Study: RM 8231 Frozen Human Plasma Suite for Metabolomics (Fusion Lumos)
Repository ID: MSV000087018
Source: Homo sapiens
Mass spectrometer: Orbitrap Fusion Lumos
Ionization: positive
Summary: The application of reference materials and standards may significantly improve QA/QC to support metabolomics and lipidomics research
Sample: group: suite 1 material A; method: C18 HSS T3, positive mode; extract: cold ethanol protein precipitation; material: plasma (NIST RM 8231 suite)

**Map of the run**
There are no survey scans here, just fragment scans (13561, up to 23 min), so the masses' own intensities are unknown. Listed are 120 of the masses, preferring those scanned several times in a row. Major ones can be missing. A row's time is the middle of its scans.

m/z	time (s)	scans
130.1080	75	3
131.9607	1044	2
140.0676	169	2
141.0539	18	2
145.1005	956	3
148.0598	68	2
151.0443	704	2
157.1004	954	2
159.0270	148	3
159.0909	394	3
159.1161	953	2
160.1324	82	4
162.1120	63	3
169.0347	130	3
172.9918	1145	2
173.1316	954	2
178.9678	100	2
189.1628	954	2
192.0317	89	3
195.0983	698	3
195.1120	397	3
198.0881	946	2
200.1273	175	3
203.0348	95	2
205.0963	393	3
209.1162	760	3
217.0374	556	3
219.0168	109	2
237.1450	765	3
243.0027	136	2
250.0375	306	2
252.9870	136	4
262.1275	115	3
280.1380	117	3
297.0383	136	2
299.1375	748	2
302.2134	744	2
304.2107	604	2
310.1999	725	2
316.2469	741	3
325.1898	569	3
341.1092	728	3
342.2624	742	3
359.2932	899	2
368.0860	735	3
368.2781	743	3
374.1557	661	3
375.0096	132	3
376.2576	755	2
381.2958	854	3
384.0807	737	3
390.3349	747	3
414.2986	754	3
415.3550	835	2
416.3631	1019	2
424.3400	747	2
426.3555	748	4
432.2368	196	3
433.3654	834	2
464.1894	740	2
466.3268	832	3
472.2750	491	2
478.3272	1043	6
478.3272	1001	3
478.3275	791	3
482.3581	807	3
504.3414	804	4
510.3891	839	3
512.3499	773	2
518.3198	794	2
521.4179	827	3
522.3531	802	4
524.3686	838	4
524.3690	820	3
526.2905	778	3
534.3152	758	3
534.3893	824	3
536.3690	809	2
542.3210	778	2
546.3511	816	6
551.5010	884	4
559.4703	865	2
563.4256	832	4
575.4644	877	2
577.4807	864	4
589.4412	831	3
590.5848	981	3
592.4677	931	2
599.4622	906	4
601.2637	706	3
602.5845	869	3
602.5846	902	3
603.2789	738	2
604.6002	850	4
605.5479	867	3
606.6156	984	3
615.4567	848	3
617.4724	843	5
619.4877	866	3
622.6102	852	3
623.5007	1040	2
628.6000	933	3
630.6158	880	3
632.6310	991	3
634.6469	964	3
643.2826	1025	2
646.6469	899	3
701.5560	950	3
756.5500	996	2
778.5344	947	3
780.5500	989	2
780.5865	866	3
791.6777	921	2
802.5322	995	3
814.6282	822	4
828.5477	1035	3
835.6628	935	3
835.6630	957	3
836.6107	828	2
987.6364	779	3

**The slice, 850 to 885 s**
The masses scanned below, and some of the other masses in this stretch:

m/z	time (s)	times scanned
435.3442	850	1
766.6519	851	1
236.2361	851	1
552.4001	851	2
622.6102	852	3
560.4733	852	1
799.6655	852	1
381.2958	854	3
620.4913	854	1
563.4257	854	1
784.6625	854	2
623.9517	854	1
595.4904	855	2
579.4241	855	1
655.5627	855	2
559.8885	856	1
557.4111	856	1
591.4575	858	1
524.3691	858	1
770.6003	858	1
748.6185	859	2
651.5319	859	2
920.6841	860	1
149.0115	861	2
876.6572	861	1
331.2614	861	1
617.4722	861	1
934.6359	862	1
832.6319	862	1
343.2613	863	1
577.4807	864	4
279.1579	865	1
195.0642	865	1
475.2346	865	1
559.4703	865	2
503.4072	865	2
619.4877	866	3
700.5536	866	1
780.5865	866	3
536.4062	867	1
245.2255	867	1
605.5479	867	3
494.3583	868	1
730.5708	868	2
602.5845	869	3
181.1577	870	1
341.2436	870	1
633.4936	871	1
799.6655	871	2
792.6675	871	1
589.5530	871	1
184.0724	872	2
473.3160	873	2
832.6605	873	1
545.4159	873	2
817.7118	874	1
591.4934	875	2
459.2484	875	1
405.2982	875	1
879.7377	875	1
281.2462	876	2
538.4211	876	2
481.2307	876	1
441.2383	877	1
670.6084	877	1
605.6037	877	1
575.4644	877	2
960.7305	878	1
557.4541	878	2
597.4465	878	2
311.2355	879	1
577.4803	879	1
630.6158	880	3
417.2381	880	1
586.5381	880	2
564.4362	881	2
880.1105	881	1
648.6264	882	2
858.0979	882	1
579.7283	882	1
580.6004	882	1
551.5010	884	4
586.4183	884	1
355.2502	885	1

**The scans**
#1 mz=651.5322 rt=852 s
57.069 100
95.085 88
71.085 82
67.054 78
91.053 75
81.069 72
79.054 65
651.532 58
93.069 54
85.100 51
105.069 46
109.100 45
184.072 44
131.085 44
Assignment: Candidate ion formulas, none certain: C43H71O4+ 0.85. Under C43H71O4+: fragments: 131.085 C10H11+, 109.100 C8H13+, 105.069 C8H9+, 95.085 C7H11+, 93.069 C7H9+, 91.053 C7H7+, 85.100 C6H13+, 81.069 C6H9+, 79.054 C6H7+, 71.085 C5H11+, 67.054 C5H7+, 57.069 C4H9+.

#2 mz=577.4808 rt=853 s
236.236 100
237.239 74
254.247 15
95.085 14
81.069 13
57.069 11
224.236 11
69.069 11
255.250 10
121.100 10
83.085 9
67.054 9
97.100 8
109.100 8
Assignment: Ion formula C36H65O5+; adduct and structure open. This scan alone may not settle the call. Much of the strong signal is not assigned to this ion.

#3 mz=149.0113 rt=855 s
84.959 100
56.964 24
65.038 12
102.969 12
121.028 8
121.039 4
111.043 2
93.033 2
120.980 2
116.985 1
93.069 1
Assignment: Probably not a sample metabolite as such: calcium adduct ion, CaC3H9O4+. This scan alone may not settle the call.

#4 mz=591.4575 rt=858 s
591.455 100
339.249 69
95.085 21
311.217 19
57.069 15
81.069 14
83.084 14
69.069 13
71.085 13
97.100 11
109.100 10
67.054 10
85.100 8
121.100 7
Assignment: Small ions: 121.100 C9H13+, 109.100 C8H13+, 97.100 C7H13+, 95.085 C7H11+, 85.100 C6H13+, 83.084 C6H11+, 81.069 C6H9+, 71.085 C5H11+, 69.069 C5H9+, 67.054 C5H7+, 57.069 C4H9+. Candidate ion formulas, none certain: C34H64NaO6+ 0.09.

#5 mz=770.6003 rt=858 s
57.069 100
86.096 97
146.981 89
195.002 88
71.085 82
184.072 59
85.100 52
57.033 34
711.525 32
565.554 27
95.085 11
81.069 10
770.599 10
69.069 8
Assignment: Ion C42H86NNaO7P+, likely [M+Na]+ of C42H86NO7P; structure open. Class: Glycerophospholipids.
Peak formulas, by exact mass:
m/z 57.033 C3H5O+
m/z 57.069 C4H9+
m/z 69.069 C5H9+
m/z 71.085 C5H11+
m/z 81.069 C6H9+
m/z 85.100 C6H13+
m/z 86.096 C5H12N+
m/z 95.085 C7H11+
m/z 146.981 C2H5NaO4P+
m/z 195.002 C3H9NaO6P+
m/z 565.554 C40H71N+•
m/z 711.525 C39H77NaO7P+ (C3H9N lost)
m/z 770.599 C42H86NNaO7P+ precursor

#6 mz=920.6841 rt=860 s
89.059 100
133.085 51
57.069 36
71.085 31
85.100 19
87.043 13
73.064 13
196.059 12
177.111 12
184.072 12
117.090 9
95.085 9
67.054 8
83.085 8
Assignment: [M+NH4]+ of C46H94O16; a weak lead is CCCCCCCCCCCCCCCCOCCOCCOCCOCCOCCOCCOCCOCCOCCOCCOCCOCCOCCOCCOCCO or something close to it. This scan alone may not settle the call.
Peak formulas, by exact mass:
m/z 57.069 C4H9+
m/z 67.054 C5H7+
m/z 71.085 C5H11+
m/z 73.064 C4H9O+
m/z 83.085 C6H11+
m/z 85.100 C6H13+
m/z 87.043 C4H7O2+
m/z 89.059 C4H9O2+
m/z 95.085 C7H11+
m/z 117.090 C6H13O2+
m/z 133.085 C6H13O3+
m/z 177.111 C8H17O4+
m/z 196.059 C9H10NO4+

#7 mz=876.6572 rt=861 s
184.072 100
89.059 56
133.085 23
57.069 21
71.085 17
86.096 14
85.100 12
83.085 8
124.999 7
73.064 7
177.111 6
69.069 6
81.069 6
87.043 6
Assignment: Small ions: 133.085 C6H13O3+, 89.059 C4H9O2+, 87.043 C4H7O2+, 86.096 C5H12N+, 85.100 C6H13+, 83.085 C6H11+, 81.069 C6H9+, 73.064 C4H9O+, 71.085 C5H11+, 69.069 C5H9+, 57.069 C4H9+.

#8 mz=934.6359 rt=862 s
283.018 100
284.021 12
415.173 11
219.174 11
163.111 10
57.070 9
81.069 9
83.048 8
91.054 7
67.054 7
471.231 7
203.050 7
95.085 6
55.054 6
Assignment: Small ions: 163.111 C11H15O+, 95.085 C7H11+, 91.054 C7H7+, 83.048 C5H7O+, 81.069 C6H9+, 67.054 C5H7+, 57.070 C4H9+, 55.054 C4H7+.

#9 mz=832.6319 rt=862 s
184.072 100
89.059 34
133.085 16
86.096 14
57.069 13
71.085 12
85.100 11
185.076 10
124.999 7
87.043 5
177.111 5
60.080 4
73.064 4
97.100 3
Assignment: Small ions: 133.085 C6H13O3+, 89.059 C4H9O2+, 87.043 C4H7O2+, 86.096 C5H12N+, 85.100 C6H13+, 71.085 C5H11+, 57.069 C4H9+.

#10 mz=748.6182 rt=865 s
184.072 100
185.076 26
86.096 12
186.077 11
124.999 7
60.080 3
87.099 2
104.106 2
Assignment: Comes out with scan 5, and together they fit one molecule, C42H86NO7P, as [M+Na]+ there and [M+H]+ here. Level 3: PC O-34:0 | C42H86NO7P | [M+H]+. Only the total of carbons and double bonds is known.
Peak formulas, by exact mass:
m/z 86.096 C5H12N+
m/z 124.999 C2H6O4P+
m/z 184.072 C5H15NO4P+

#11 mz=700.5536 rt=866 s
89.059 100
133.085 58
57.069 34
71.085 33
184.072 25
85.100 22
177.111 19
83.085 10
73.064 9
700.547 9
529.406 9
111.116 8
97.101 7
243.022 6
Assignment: [M+NH4]+ of C36H74O11; a weak lead is CCCCCCCCCCCCCCCCOCCOCCOCCOCCOCCOCCOCCOCCOCCOCCO or something close to it. Class: Organooxygen compounds.
Chance of each structure for C36H74O11 [M+NH4]+:
0.40 CCCCCCCCCCCCCCCCOCCOCCOCCOCCOCCOCCOCCOCCOCCOCCO
0.60 none of these
Peak formulas, by exact mass:
m/z 57.069 C4H9+
m/z 71.085 C5H11+
m/z 73.064 C4H9O+
m/z 83.085 C6H11+
m/z 85.100 C6H13+
m/z 89.059 C4H9O2+
m/z 97.101 C7H13+
m/z 111.116 C8H15+
m/z 133.085 C6H13O3+
m/z 177.111 C8H17O4+
m/z 700.547 C36H78NO11+ precursor

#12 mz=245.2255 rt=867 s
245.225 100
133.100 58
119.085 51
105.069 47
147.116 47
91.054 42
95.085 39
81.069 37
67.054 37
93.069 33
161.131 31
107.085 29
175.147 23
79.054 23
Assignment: Ion formula C18H29+; adduct and structure open.
Peak formulas, by exact mass:
m/z 67.054 C5H7+
m/z 79.054 C6H7+
m/z 81.069 C6H9+
m/z 91.054 C7H7+
m/z 93.069 C7H9+
m/z 95.085 C7H11+
m/z 105.069 C8H9+
m/z 107.085 C8H11+
m/z 119.085 C9H11+
m/z 133.100 C10H13+
m/z 147.116 C11H15+ (C7H14 lost)
m/z 161.131 C12H17+ (C6H12 lost)
m/z 175.147 C13H19+ (C5H10 lost)
m/z 245.225 C18H29+ precursor

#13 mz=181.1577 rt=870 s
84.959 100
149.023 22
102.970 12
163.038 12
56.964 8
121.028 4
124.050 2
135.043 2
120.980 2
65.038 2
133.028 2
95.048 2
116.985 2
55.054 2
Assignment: Best ion formula, uncertain: C12H21O+. This ion alone may not settle the call. Much of the strong signal is not assigned to this ion.

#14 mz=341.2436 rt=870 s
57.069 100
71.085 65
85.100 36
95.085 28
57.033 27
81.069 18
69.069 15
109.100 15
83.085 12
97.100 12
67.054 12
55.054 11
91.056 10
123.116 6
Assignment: Ion formula C21H34NaO2+; adduct and structure open. This ion alone may not settle the call.
Peak formulas, by exact mass:
m/z 55.054 C4H7+
m/z 57.033 C3H5O+
m/z 57.069 C4H9+
m/z 67.054 C5H7+
m/z 69.069 C5H9+
m/z 71.085 C5H11+
m/z 81.069 C6H9+
m/z 83.085 C6H11+
m/z 85.100 C6H13+
m/z 95.085 C7H11+
m/z 97.100 C7H13+
m/z 109.100 C8H13+
m/z 123.116 C9H15+

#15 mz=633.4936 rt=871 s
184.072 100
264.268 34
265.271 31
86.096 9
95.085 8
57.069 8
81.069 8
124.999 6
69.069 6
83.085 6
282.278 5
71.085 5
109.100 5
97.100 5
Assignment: Level 3: SM 29:1;O2 | C34H69N2O6P | [M+H]+. Sum composition; the individual chains are not resolved.
Peak formulas, by exact mass:
m/z 57.069 C4H9+
m/z 69.069 C5H9+
m/z 71.085 C5H11+
m/z 81.069 C6H9+
m/z 83.085 C6H11+
m/z 86.096 C5H12N+
m/z 95.085 C7H11+
m/z 97.100 C7H13+
m/z 109.100 C8H13+
m/z 124.999 C2H6O4P+
m/z 184.072 C5H15NO4P+

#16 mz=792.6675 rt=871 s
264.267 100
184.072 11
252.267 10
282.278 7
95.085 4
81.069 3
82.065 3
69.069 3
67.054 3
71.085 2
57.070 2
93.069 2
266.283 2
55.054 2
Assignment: [M+H-H2O]+ of HexCer 42:2;O2, C48H91NO8.
Peak formulas, by exact mass:
m/z 95.085 C7H11+
m/z 252.267 C17H34N+
m/z 264.267 C18H34N+
m/z 282.278 C18H36NO+

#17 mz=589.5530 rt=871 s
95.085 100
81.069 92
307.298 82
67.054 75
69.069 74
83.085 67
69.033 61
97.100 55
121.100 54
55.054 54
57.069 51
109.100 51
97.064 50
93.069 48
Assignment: Ion C39H73O3+, likely [M+H]+ of C39H72O3; structure open.
Chance of each structure for C39H72O3 [M+H]+:
0.12 CCCCCCCCC=CCCCCCCCC(=O)CCCOC(=O)CCCCCCCC=CCCCCCCCC (in silico)
0.07 19-(hydroxymethyl)octatriaconta-9,29-diene-18,21-dione, CCCCCCCCC=CCCCCCCCC(=O)CC(CO)C(=O)CCCCCCCC=CCCCCCCCC
0.06 CCCCCCCCC=CCCCCCCCC(=O)C(C)(CO)C(=O)CCCCCCCC=CCCCCCCCC
0.75 none of these
Peak formulas, by exact mass:
m/z 55.054 C4H7+
m/z 57.069 C4H9+
m/z 67.054 C5H7+
m/z 69.033 C4H5O+
m/z 69.069 C5H9+
m/z 81.069 C6H9+
m/z 83.085 C6H11+
m/z 93.069 C7H9+
m/z 95.085 C7H11+
m/z 97.064 C6H9O+
m/z 97.100 C7H13+
m/z 109.100 C8H13+
m/z 121.100 C9H13+
m/z 307.298 C21H39O+

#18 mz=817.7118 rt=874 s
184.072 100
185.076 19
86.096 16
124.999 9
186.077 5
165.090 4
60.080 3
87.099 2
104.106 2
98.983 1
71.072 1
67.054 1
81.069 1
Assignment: sphingomyelin; SM 42:0;O2; C47H97N2O6P; [M+H]+. Sum composition; the individual chains are not resolved.
Peak formulas, by exact mass:
m/z 86.096 C5H12N+
m/z 124.999 C2H6O4P+
m/z 184.072 C5H15NO4P+

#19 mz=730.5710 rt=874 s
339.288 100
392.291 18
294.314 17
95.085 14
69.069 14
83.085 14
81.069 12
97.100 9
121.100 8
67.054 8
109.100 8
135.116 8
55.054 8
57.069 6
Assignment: Ion formula C41H81NO7P+; adduct and structure open. Class: Glycerophospholipids.
Peak formulas, by exact mass:
m/z 55.054 C4H7+
m/z 57.069 C4H9+
m/z 67.054 C5H7+
m/z 69.069 C5H9+
m/z 81.069 C6H9+
m/z 83.085 C6H11+
m/z 95.085 C7H11+
m/z 97.100 C7H13+
m/z 109.100 C8H13+
m/z 121.100 C9H13+
m/z 135.116 C10H15+
m/z 294.314 C20H40N+
m/z 339.288 C21H39O3+

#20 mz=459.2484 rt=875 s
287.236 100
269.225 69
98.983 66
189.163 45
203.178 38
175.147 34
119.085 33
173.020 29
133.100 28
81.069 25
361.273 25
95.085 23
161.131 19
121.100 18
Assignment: [M+H]+ of LPA 20:4, C23H39O7P.
Peak formulas, by exact mass:
m/z 81.069 C6H9+
m/z 95.085 C7H11+
m/z 98.983 H4O4P+
m/z 119.085 C9H11+
m/z 121.100 C9H13+
m/z 133.100 C10H13+
m/z 161.131 C12H17+
m/z 173.020 C3H10O6P+
m/z 175.147 C13H19+
m/z 189.163 C14H21+
m/z 203.178 C15H23+
m/z 269.225 C20H29+
m/z 287.236 C20H31O+

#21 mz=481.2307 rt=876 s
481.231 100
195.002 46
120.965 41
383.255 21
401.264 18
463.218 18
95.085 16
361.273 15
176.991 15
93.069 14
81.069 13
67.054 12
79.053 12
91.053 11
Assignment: Appears at about the same time as scan 20, and together they fit one molecule, C23H39O7P, as [M+H]+ there and [M+Na]+ here. Probably LPA 20:4, C23H39O7P, as [M+Na]+.
Peak formulas, by exact mass:
m/z 67.054 C5H7+
m/z 79.053 C6H7+
m/z 81.069 C6H9+
m/z 91.053 C7H7+
m/z 93.069 C7H9+
m/z 95.085 C7H11+
m/z 176.991 C3H7NaO5P+
m/z 195.002 C3H9NaO6P+
m/z 401.264 C23H38NaO4+ (HPO3 lost)
m/z 463.218 C23H37NaO6P+ (H2O lost)
m/z 481.231 C23H39NaO7P+ precursor

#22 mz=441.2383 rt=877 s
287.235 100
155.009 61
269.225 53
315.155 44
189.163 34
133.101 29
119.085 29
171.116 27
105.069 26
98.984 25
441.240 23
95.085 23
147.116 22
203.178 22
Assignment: Appears at about the same time as scan 20, and the two masses fit one molecule, C23H39O7P, as [M+H]+ there and [M+H-H2O]+ here. Tentatively the lipid LPA 20:4 (C23H39O7P, [M+H-H2O]+). This ion alone may not settle the call.
Peak formulas, by exact mass:
m/z 95.085 C7H11+
m/z 98.984 H4O4P+
m/z 105.069 C8H9+
m/z 119.085 C9H11+
m/z 133.101 C10H13+
m/z 147.116 C11H15+
m/z 155.009 C3H8O5P+
m/z 171.116 C13H15+
m/z 189.163 C14H21+
m/z 203.178 C15H23+
m/z 269.225 C20H29+
m/z 287.235 C20H31O+
m/z 441.240 C23H38O6P+ precursor

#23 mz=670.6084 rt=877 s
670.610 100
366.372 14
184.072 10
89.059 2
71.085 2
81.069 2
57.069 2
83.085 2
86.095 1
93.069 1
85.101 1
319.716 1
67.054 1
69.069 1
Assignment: Small ions: 93.069 C7H9+, 89.059 C4H9O2+, 86.095 C5H12N+, 85.101 C6H13+, 83.085 C6H11+, 81.069 C6H9+, 71.085 C5H11+, 69.069 C5H9+, 67.054 C5H7+, 57.069 C4H9+.

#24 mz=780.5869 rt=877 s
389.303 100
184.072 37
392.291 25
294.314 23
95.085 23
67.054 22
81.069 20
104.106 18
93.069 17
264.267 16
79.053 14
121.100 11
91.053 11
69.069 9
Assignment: Ion formula C45H83NO7P+; adduct and structure open. Class: Glycerophospholipids.
Peak formulas, by exact mass:
m/z 67.054 C5H7+
m/z 69.069 C5H9+
m/z 79.053 C6H7+
m/z 81.069 C6H9+
m/z 91.053 C7H7+
m/z 93.069 C7H9+
m/z 95.085 C7H11+
m/z 104.106 C5H14NO+
m/z 121.100 C9H13+
m/z 184.072 C5H15NO4P+
m/z 264.267 C18H34N+
m/z 294.314 C20H40N+
m/z 389.303 C25H41O3+
m/z 392.291 C27H38NO+

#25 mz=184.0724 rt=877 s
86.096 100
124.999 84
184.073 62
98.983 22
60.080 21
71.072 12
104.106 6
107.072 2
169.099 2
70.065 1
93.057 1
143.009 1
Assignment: Ion formula C5H15NO4P+; adduct and structure open. May be an in-source fragment.
Peak formulas, by exact mass:
m/z 60.080 C3H10N+
m/z 86.096 C5H12N+ (H3PO4 lost)
m/z 98.983 H4O4P+ (C5H11N lost)
m/z 104.106 C5H14NO+ (HPO3 lost)
m/z 124.999 C2H6O4P+ (C3H9N lost)
m/z 184.073 C5H15NO4P+ precursor

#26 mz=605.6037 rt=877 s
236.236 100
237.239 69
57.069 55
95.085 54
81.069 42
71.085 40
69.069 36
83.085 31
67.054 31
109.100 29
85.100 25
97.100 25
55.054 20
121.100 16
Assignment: Best ion formula, uncertain: C40H78NO2+. The selected precursor is its M+1 isotope peak.

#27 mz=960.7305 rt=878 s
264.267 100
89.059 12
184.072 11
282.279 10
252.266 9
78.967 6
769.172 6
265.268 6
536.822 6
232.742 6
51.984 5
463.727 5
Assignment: [M+H]+ of Hex2Cer 41:1;O2, C53H101NO13.
Peak formulas, by exact mass:
m/z 252.266 C17H34N+
m/z 264.267 C18H34N+

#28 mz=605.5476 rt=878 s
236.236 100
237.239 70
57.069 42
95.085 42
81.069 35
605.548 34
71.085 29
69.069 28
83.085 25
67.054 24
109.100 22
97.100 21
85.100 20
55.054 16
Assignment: Best ion formula, uncertain: C39H73O4+. Class: Glycerolipids.
Peak formulas, by exact mass:
m/z 55.054 C4H7+
m/z 57.069 C4H9+
m/z 67.054 C5H7+
m/z 69.069 C5H9+
m/z 71.085 C5H11+
m/z 81.069 C6H9+
m/z 83.085 C6H11+
m/z 85.100 C6H13+
m/z 95.085 C7H11+
m/z 97.100 C7H13+
m/z 109.100 C8H13+
m/z 605.548 C39H73O4+ precursor

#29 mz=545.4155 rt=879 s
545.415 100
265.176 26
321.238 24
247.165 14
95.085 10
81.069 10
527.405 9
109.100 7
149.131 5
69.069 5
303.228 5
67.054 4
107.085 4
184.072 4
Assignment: Ion C32H58NaO5+, likely [M+Na]+ of C32H58O5; structure open.
Peak formulas, by exact mass:
m/z 67.054 C5H7+
m/z 69.069 C5H9+
m/z 81.069 C6H9+
m/z 95.085 C7H11+
m/z 107.085 C8H11+
m/z 109.100 C8H13+
m/z 149.131 C11H17+
m/z 247.165 C14H24NaO2+
m/z 265.176 C14H26NaO3+
m/z 303.228 C18H32NaO2+
m/z 321.238 C18H34NaO3+
m/z 545.415 C32H58NaO5+ precursor

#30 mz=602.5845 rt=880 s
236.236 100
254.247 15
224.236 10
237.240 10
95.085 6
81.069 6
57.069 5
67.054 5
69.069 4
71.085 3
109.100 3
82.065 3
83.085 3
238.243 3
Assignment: Ion C40H76NO2+, likely [M+H-H2O]+ of C40H77NO3; structure open. Class: Sphingolipids.
Peak formulas, by exact mass:
m/z 57.069 C4H9+
m/z 67.054 C5H7+
m/z 81.069 C6H9+
m/z 95.085 C7H11+
m/z 224.236 C15H30N+
m/z 236.236 C16H30N+
m/z 254.247 C16H32NO+

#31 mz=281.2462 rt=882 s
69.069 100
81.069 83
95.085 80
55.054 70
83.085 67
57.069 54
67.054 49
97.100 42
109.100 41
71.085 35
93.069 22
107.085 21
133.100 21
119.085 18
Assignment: Lipid FA 18:2 (C18H32O2, [M+H]+), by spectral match. The chain is known only by its carbons and double bonds. Compound class: fatty acid.
Peak formulas, by exact mass:
m/z 55.054 C4H7+
m/z 57.069 C4H9+
m/z 67.054 C5H7+
m/z 69.069 C5H9+
m/z 71.085 C5H11+
m/z 81.069 C6H9+
m/z 83.085 C6H11+
m/z 93.069 C7H9+
m/z 95.085 C7H11+
m/z 97.100 C7H13+
m/z 107.085 C8H11+
m/z 109.100 C8H13+
m/z 119.085 C9H11+
m/z 133.100 C10H13+

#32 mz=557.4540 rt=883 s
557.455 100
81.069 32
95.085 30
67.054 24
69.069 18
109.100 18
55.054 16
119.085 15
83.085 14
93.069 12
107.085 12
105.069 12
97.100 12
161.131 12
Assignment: Ion formula C36H61O4+; adduct and structure open. Class: Fatty Acyls.
Peak formulas, by exact mass:
m/z 55.054 C4H7+
m/z 67.054 C5H7+
m/z 69.069 C5H9+
m/z 81.069 C6H9+
m/z 83.085 C6H11+
m/z 93.069 C7H9+
m/z 95.085 C7H11+
m/z 97.100 C7H13+
m/z 105.069 C8H9+
m/z 107.085 C8H11+
m/z 109.100 C8H13+
m/z 119.085 C9H11+
m/z 161.131 C12H17+
m/z 557.455 C36H61O4+ precursor

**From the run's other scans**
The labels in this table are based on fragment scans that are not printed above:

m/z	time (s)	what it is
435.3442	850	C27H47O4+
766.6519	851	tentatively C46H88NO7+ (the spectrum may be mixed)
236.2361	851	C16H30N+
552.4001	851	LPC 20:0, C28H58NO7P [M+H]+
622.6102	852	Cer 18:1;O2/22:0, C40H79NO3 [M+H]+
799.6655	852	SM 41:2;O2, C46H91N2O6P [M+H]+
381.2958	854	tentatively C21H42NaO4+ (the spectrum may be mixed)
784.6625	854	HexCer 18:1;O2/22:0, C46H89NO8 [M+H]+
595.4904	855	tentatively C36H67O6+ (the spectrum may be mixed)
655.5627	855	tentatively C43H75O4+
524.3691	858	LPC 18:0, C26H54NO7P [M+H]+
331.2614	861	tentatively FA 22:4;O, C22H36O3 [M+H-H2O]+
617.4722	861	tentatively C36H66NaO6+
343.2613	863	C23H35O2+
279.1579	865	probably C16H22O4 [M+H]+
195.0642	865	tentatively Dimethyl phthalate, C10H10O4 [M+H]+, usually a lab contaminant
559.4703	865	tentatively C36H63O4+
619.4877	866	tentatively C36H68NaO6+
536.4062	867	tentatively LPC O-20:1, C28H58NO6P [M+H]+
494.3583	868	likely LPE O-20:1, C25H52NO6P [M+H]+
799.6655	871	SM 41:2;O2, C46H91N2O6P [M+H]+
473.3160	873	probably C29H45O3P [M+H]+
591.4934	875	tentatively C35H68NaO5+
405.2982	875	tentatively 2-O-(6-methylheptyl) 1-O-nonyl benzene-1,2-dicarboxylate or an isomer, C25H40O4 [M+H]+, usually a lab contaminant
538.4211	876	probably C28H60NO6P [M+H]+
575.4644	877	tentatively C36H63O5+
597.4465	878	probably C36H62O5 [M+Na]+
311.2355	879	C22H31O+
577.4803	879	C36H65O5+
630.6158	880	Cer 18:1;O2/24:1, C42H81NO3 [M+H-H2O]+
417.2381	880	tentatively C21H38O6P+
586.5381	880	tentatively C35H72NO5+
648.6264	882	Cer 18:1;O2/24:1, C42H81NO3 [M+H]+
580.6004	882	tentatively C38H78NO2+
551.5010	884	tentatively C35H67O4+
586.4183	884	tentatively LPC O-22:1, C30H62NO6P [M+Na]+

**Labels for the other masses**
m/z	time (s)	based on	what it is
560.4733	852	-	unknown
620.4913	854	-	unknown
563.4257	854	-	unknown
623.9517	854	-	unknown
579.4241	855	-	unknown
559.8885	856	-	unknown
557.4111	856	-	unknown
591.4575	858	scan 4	unknown
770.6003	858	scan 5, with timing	probably [M+Na]+ of the molecule that gives 748.6185 (PC O-34:0)
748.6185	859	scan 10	PC O-34:0, C42H86NO7P [M+H]+
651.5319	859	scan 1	unknown
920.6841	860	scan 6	tentatively CCCCCCCCCCCCCCCCOCCOCCOCCOCCOCCOCCOCCOCCOCCOCCOCCOCCOCCOCCOCCO or an isomer, C46H94O16 [M+NH4]+, usually a lab contaminant
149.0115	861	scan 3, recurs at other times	probably a calcium adduct ion (perhaps background, or a peak's tail)
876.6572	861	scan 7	unknown
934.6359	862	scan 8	unknown
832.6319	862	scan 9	unknown
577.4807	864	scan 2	probably C36H65O5+ (the spectrum may be mixed)
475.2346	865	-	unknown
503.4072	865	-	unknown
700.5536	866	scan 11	tentatively CCCCCCCCCCCCCCCCOCCOCCOCCOCCOCCOCCOCCOCCOCCOCCO or an isomer, C36H74O11 [M+NH4]+, usually a lab contaminant
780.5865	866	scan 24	C45H83NO7P+
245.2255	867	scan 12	C18H29+
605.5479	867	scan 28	tentatively C39H73O4+
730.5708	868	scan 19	C41H81NO7P+
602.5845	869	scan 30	probably C40H77NO3 [M+H-H2O]+
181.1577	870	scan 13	tentatively C12H21O+ (the spectrum may be mixed)
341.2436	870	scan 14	probably C21H34NaO2+
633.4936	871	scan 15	SM 29:1;O2, C34H69N2O6P [M+H]+
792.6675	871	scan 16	HexCer 42:2;O2, C48H91NO8 [M+H-H2O]+
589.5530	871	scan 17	probably C39H72O3 [M+H]+
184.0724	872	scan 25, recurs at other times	C5H15NO4P+ (perhaps background, or a peak's tail)
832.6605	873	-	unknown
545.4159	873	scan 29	probably C32H58O5 [M+Na]+
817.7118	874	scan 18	SM 42:0;O2, C47H97N2O6P [M+H]+
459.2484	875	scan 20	LPA 20:4, C23H39O7P [M+H]+
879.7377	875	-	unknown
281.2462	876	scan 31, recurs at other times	putatively FA 18:2, C18H32O2 [M+H]+ (perhaps background, or a peak's tail)
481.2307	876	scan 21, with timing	probably [M+Na]+ of the molecule that gives 459.2484 (LPA 20:4)
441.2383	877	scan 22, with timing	probably [M+H-H2O]+ of the molecule that gives 459.2484 (LPA 20:4)
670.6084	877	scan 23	unknown
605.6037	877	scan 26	perhaps an isotope peak of C40H78NO2+
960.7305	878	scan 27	Hex2Cer 41:1;O2, C53H101NO13 [M+H]+
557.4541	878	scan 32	C36H61O4+
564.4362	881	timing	probably [M+H]+ of the molecule that gives 586.4183 (tentatively LPC O-22:1)
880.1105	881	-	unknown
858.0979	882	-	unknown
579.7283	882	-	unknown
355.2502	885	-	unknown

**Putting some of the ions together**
- At 859 s, 2 masses probably come from one molecule, PC O-34:0 (C42H86NO7P): 748.6185 [M+H]+ and 770.6003 [M+Na]+.
- At 875 s, 3 masses probably come from one molecule, LPA 20:4 (C23H39O7P): 459.2484 [M+H]+, 481.2307 [M+Na]+ and 441.2383 [M+H-H2O]+.
- At 884 s, 2 masses probably come from one molecule, tentatively LPC O-22:1 (C30H62NO6P): 586.4183 [M+Na]+ and 564.4362 [M+H]+.